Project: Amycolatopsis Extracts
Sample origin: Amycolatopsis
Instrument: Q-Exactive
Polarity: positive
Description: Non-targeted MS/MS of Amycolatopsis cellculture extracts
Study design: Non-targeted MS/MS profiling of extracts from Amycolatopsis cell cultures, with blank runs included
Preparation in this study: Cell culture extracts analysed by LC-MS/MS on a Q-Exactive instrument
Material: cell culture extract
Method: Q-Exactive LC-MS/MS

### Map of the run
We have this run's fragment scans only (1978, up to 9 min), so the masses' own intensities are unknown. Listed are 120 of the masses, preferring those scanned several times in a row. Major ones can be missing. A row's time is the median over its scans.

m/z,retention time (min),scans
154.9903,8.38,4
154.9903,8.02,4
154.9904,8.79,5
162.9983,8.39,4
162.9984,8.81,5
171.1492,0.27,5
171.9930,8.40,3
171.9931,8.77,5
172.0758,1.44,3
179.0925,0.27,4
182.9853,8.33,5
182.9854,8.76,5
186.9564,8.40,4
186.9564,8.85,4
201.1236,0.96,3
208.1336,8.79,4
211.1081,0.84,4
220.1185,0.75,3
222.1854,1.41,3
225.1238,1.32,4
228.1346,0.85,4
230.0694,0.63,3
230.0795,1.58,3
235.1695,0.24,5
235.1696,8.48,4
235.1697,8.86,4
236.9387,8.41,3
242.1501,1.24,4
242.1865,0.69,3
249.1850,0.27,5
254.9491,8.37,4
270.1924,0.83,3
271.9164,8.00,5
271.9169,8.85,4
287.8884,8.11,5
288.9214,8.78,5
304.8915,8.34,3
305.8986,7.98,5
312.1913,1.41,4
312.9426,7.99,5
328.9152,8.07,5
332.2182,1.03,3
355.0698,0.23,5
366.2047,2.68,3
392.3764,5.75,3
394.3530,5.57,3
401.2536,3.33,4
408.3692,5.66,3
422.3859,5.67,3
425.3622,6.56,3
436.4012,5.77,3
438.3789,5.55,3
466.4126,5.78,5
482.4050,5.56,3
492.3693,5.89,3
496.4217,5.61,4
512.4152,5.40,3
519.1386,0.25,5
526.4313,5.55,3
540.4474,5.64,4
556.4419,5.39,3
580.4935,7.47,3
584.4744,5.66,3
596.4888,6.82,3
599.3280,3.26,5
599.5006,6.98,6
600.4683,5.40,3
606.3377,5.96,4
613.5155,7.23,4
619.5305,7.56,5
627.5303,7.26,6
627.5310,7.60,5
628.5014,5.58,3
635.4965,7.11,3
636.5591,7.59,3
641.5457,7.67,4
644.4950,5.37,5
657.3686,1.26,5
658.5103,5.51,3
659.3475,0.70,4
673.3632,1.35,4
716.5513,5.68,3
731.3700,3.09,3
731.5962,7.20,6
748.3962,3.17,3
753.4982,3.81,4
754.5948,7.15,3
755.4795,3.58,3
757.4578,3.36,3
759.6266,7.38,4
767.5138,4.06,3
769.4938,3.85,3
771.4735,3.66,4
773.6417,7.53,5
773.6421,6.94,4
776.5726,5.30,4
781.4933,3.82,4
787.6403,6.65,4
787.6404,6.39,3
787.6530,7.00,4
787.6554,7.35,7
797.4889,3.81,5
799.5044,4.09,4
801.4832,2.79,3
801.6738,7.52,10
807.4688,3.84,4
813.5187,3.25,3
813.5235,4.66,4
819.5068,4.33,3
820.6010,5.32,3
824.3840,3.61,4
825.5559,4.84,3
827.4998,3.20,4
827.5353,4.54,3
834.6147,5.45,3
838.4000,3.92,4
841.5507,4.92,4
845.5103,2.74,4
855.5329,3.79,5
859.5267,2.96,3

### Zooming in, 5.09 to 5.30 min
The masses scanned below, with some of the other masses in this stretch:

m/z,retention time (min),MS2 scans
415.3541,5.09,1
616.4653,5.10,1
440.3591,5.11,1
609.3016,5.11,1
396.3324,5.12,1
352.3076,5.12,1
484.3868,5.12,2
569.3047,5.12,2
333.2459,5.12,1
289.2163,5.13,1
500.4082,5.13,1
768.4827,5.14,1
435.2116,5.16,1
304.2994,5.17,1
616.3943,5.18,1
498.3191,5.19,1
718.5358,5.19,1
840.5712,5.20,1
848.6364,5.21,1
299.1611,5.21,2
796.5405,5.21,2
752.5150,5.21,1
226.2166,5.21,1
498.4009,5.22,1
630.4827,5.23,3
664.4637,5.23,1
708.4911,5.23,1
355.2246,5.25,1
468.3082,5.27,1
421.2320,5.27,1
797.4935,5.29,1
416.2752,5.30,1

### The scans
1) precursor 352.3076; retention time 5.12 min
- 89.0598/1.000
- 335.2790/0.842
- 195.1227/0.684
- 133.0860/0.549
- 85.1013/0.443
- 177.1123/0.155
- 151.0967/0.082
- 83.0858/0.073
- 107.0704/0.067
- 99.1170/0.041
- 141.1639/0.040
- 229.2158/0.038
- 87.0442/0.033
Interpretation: Ion C18H42NO5+, likely [M+NH4]+ of C18H38O5; structure open. Class: Organooxygen compounds.
Annotated peaks: 83.0858: C6H11+; 85.1013: C6H13+; 99.1170: C7H15+; 107.0704: C4H11O3+; 141.1639: C10H21+; 151.0967: C6H15O4+; 195.1227: C8H19O5+; 335.2790: C18H39O5+ (NH3 lost)
Candidates for C18H38O5 [M+NH4]+, with the chance of each: 2-[2-[2-(2-decoxyethoxy)ethoxy]ethoxy]ethanol, CCCCCCCCCCOCCOCCOCCOCCO, p=0.37; 2-[2-[2-[2-(8-methylnonoxy)ethoxy]ethoxy]ethoxy]ethanol, CC(C)CCCCCCCOCCOCCOCCOCCO, p=0.05; other, p=0.58

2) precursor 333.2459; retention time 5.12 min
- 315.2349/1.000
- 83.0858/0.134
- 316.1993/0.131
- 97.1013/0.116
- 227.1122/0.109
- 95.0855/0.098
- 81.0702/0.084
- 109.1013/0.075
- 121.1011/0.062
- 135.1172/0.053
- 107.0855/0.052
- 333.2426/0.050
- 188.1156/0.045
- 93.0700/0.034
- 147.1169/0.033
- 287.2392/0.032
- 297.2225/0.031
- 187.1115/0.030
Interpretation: Mass differences fit H2O to 315.2349. Ranked ion formulas (unconfirmed): C18H37O3S+ 0.89. If right, neutral C18H36O3S, [M+H]+. If C18H37O3S+: assigned product ions: 315.2349 C18H35O2S+, 135.1172 C10H15+, 121.1011 C9H13+, 109.1013 C8H13+, 107.0855 C8H11+, 97.1013 C7H13+, 95.0855 C7H11+, 83.0858 C6H11+, 81.0702 C6H9+.

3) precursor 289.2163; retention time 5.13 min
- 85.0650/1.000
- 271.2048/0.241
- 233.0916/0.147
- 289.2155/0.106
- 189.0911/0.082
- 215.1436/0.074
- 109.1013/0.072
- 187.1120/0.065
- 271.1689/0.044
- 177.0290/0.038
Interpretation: Composition C19H29O2+; not identified further.
Annotated peaks: 85.0650: C5H9O+; 109.1013: C8H13+; 187.1120: C13H15O+; 189.0911: C12H13O2+; 215.1436: C15H19O+ (C4H10O lost); 271.2048: C19H27O+ (H2O lost); 289.2155: precursor

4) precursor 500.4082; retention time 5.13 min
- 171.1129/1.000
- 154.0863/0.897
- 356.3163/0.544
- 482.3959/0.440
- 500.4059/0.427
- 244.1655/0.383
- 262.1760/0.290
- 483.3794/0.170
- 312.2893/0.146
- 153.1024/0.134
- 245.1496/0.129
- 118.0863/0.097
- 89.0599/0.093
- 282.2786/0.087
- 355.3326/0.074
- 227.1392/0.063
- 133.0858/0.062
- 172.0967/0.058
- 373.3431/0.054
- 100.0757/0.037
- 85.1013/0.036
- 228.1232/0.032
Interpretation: Mass differences fit H2O to 482.3959. Ranked ion formulas (unconfirmed): C27H54N3O5+ 0.86. If right, neutral C27H53N3O5, [M+H]+. If C27H54N3O5+: assigned ions: 483.3794 C27H51N2O5+, 482.3959 C27H52N3O4+, 373.3431 C21H45N2O3+, 356.3163 C21H42NO3+, 355.3326 C21H43N2O2+, 312.2893 C19H38NO2+, 282.2786 C18H36NO+, 262.1760 C11H24N3O4+, 245.1496 C11H21N2O4+, 244.1655 C11H22N3O3+, 227.1392 C11H19N2O3+, 172.0967 C8H14NO3+, 171.1129 C8H15N2O2+, 154.0863 C8H12NO2+, 153.1024 C8H13N2O+, 118.0863 C5H12NO2+.

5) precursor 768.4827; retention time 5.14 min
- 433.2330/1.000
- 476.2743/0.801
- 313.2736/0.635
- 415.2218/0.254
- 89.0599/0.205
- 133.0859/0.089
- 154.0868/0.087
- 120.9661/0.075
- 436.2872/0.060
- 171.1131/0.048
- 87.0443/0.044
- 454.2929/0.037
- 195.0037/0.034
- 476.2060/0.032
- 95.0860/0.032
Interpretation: By mass alone: 154.0868 C8H12NO2+, 89.0599 C4H9O2+.

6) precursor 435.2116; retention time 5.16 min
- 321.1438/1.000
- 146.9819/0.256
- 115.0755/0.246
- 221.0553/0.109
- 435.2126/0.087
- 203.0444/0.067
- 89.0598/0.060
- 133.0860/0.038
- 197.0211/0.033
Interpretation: Ion C18H37NaO8P+, likely [M+Na]+ of C18H37O8P; structure open. Class: Organic phosphoric acids and derivatives.
Annotated peaks: 89.0598: C4H9O2+; 115.0755: C6H11O2+; 146.9819: C2H5NaO4P+; 203.0444: C6H13NaO4P+; 221.0553: C6H15NaO5P+; 321.1438: C12H27NaO6P+; 435.2126: precursor
Candidates for C18H37O8P [M+Na]+, with the chance of each: bis(2-butoxyethyl) 2-(4-oxobutoxy)ethyl phosphate, CCCCOCCOP(=O)(OCCOCCCC)OCCOCCCC=O, p=0.11; CCCCOCCOP(=O)(OCCOCCCC)OCCOC(=O)CCC (in silico), p=0.08; CCCCOCCOP(=O)(OCCOCCCC)OCCOC(=O)C(C)C (in silico), p=0.03; other, p=0.78

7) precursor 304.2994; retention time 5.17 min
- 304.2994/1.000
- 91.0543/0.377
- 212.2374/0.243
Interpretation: Composition C21H38N+; not identified further. Class: Benzene and substituted derivatives.
Annotated peaks: 91.0543: C7H7+; 212.2374: C14H30N+ (C7H8 lost); 304.2994: precursor

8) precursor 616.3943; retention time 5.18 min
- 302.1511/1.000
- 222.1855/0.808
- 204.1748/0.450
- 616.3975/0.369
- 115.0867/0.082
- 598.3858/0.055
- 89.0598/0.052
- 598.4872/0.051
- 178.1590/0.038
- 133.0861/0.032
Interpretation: By mass alone: 115.0867 C5H11N2O+, 89.0598 C4H9O2+. Ranked ion formulas (unconfirmed): C34H54N3O7+ 0.13.

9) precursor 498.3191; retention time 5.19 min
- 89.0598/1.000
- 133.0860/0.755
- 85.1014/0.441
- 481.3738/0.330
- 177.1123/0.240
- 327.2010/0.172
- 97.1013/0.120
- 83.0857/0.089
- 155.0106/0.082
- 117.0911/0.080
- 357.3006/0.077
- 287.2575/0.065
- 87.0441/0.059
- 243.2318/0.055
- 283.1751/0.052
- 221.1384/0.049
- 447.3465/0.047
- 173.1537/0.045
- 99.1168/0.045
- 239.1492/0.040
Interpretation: Ion formula probably C23H49NO8P+.
Annotated peaks: 83.0857: C6H11+; 85.1014: C6H13+; 87.0441: C4H7O2+; 89.0598: C4H9O2+; 97.1013: C7H13+; 99.1168: C7H15+; 117.0911: C6H13O2+; 133.0860: C6H13O3+; 155.0106: C3H8O5P+; 173.1537: C10H21O2+; 177.1123: C8H17O4+; 221.1384: C10H21O5+; 243.2318: C15H31O2+; 287.2575: C17H35O3+; 357.3006: C21H41O4+

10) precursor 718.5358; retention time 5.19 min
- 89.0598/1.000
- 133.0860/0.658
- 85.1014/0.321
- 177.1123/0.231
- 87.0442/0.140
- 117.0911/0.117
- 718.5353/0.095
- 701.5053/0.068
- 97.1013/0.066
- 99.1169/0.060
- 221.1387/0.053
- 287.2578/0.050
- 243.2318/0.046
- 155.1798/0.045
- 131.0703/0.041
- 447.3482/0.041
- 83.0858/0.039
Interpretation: Ion C35H76NO13+, likely [M+NH4]+ of C35H72O13; structure open. Class: Organooxygen compounds.
Annotated peaks: 85.1014: C6H13+; 87.0442: C4H7O2+; 89.0598: C4H9O2+; 97.1013: C7H13+; 99.1169: C7H15+; 117.0911: C6H13O2+; 131.0703: C6H11O3+; 133.0860: C6H13O3+; 155.1798: C11H23+; 177.1123: C8H17O4+; 221.1387: C10H21O5+; 243.2318: C15H31O2+; 287.2578: C17H35O3+; 701.5053: C35H73O13+ (NH3 lost); 718.5353: precursor
Candidates for C35H72O13 [M+NH4]+, with the chance of each: CCCCCCCCCCCOCCOCCOCCOCCOCCOCCOCCOCCOCCOCCOCCOCCO, p=0.48; other, p=0.52

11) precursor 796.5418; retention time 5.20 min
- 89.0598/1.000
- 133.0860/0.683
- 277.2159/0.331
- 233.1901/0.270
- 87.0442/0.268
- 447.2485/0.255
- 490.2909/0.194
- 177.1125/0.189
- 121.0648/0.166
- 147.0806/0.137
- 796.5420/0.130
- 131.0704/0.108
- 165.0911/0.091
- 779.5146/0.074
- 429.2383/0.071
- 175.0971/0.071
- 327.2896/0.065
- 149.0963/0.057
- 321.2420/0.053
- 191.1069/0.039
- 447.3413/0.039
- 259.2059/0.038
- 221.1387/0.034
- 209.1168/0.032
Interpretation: Composition C40H78NO14+; not identified further. Class: Benzene and substituted derivatives.
Annotated peaks: 87.0442: C4H7O2+; 89.0598: C4H9O2+; 121.0648: C8H9O+; 131.0704: C6H11O3+; 133.0860: C6H13O3+; 147.0806: C10H11O+; 149.0963: C10H13O+; 165.0911: C10H13O2+; 175.0971: C8H15O4+; 177.1125: C8H17O4+; 233.1901: C16H25O+; 277.2159: C18H29O2+; 321.2420: C20H33O3+; 327.2896: C20H39O3+; 447.2485: C21H37NO9+•; 779.5146: C40H75O14+ (NH3 lost); 796.5420: precursor

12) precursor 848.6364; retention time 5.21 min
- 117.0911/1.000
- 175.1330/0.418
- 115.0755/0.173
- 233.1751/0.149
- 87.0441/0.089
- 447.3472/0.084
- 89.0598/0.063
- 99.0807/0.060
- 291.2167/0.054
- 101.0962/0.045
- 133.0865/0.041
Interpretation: Likely CC(O)COC(C)COC(C)COC(C)COC(C)COC(C)COC(C)COC(C)COC(C)COC(C)COC(C)COC(C)COC(C)COC(C)CO (C42H86O15, [M+NH4]+). Class: Organooxygen compounds.
Annotated peaks: 87.0441: C4H7O2+; 89.0598: C4H9O2+; 99.0807: C6H11O+; 101.0962: C6H13O+; 115.0755: C6H11O2+; 117.0911: C6H13O2+; 133.0865: C6H13O3+; 175.1330: C9H19O3+; 233.1751: C12H25O4+; 291.2167: C15H31O5+; 447.3472: C28H47O4+
Candidates for C42H86O15 [M+NH4]+, with the chance of each: CC(O)COC(C)COC(C)COC(C)COC(C)COC(C)COC(C)COC(C)COC(C)COC(C)COC(C)COC(C)COC(C)COC(C)CO, p=0.78; other, p=0.22

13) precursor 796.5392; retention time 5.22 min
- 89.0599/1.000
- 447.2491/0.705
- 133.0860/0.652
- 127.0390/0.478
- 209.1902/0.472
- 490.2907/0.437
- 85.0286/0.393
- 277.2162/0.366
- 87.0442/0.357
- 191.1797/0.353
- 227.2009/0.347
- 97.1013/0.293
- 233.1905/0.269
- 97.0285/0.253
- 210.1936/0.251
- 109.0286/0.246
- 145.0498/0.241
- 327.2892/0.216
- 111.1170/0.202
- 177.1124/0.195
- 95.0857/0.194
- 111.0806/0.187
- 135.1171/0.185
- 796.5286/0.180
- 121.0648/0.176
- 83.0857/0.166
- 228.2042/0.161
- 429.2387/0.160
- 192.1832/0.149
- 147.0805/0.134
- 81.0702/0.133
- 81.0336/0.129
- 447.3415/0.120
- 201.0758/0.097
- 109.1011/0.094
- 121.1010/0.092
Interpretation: Composition C40H78NO14+; not identified further. Class: Benzene and substituted derivatives. A better scan would help confirm this.
Annotated peaks: 81.0336: C5H5O+; 81.0702: C6H9+; 83.0857: C6H11+; 85.0286: C4H5O2+; 87.0442: C4H7O2+; 89.0599: C4H9O2+; 95.0857: C7H11+; 97.0285: C5H5O2+; 97.1013: C7H13+; 109.0286: C6H5O2+; 109.1011: C8H13+; 111.0806: C7H11O+; 111.1170: C8H15+; 121.0648: C8H9O+; 121.1010: C9H13+; 127.0390: C6H7O3+; 133.0860: C6H13O3+; 135.1171: C10H15+; 145.0498: C6H9O4+; 147.0805: C10H11O+; 177.1124: C8H17O4+; 191.1797: C14H23+; 201.0758: C9H13O5+; 209.1902: C14H25O+; 227.2009: C14H27O2+; 233.1905: C16H25O+; 277.2162: C18H29O2+; 327.2892: C20H39O3+; 447.2491: C21H37NO9+•

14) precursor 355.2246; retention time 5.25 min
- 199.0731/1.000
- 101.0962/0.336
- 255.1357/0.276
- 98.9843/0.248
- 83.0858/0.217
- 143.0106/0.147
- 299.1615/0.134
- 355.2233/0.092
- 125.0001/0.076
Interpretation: Ion C16H36O6P+, likely [M+H]+ of C16H35O6P; structure open. Class: Organic phosphoric acids and derivatives.
Annotated peaks: 83.0858: C6H11+; 98.9843: H4O4P+; 101.0962: C6H13O+; 125.0001: C2H6O4P+; 143.0106: C2H8O5P+; 199.0731: C6H16O5P+; 255.1357: C10H24O5P+; 299.1615: C12H28O6P+ (C4H8 lost); 355.2233: precursor
Candidates for C16H35O6P [M+H]+, with the chance of each: CCCCOCCOP(=O)(OCCCC)OCCOCCCC (in silico), p=0.22; other, p=0.78

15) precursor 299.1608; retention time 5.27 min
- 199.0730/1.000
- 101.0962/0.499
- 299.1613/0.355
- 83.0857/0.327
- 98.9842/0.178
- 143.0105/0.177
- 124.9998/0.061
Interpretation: Formula C12H27O6P, ion [M+H]+. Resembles Bis(2-butoxyethyl) hydrogen phosphate (CCCCOCCOP(=O)(O)OCCOCCCC) but not peak for peak; possibly an isomer.
Annotated peaks: 83.0857: C6H11+; 98.9842: H4O4P+; 101.0962: C6H13O+; 143.0105: C2H8O5P+; 199.0730: C6H16O5P+; 299.1613: precursor

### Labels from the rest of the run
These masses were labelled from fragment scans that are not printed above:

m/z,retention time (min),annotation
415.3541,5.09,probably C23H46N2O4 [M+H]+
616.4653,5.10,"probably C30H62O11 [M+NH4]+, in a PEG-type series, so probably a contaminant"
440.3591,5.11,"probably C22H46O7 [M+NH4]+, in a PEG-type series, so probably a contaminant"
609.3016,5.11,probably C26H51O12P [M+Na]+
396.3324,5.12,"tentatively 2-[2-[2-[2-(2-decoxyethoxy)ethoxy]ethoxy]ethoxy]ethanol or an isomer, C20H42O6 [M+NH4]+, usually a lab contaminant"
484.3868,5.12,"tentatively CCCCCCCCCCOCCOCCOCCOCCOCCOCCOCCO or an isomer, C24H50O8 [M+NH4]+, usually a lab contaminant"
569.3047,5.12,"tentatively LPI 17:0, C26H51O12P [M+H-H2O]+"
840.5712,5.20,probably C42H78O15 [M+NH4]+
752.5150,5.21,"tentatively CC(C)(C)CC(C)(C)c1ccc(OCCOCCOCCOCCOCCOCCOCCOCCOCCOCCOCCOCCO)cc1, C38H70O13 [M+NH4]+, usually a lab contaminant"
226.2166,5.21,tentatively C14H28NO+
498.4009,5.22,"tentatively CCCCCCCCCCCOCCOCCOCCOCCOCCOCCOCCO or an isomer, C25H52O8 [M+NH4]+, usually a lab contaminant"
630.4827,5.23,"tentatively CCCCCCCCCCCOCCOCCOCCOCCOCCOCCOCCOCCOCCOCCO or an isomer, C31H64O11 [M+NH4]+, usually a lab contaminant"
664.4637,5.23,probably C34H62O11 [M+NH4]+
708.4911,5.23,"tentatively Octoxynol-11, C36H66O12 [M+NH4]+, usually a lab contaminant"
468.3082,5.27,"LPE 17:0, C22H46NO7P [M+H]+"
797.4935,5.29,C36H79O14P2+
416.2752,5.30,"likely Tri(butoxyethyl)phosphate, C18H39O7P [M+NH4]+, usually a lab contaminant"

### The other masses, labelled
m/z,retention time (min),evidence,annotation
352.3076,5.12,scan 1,"probably C18H38O5 [M+NH4]+, in a PEG-type series, so probably a contaminant"
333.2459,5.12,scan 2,unknown
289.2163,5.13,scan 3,C19H29O2+
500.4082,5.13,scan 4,unknown
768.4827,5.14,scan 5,unknown
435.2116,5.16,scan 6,probably C18H37O8P [M+Na]+
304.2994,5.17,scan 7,C21H38N+
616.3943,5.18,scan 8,unknown
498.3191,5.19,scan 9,tentatively C23H49NO8P+
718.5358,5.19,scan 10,probably C35H72O13 [M+NH4]+
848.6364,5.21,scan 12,"likely CC(O)COC(C)COC(C)COC(C)COC(C)COC(C)COC(C)COC(C)COC(C)COC(C)COC(C)COC(C)COC(C)COC(C)CO, C42H86O15 [M+NH4]+, usually a lab contaminant"
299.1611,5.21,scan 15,"tentatively Bis(2-butoxyethyl) hydrogen phosphate or an isomer, C12H27O6P [M+H]+, usually a lab contaminant"
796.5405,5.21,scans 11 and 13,C40H78NO14+
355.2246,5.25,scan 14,probably C16H35O6P [M+H]+
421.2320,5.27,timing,"probably [M+Na]+ of the molecule that gives 416.2752 (likely Tri(butoxyethyl)phosphate), usually a lab contaminant"

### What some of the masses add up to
- At 5.30 min, 2 masses probably come from one molecule, likely Tri(butoxyethyl)phosphate (C18H39O7P), usually a lab contaminant: 416.2752 [M+NH4]+ and 421.2320 [M+Na]+.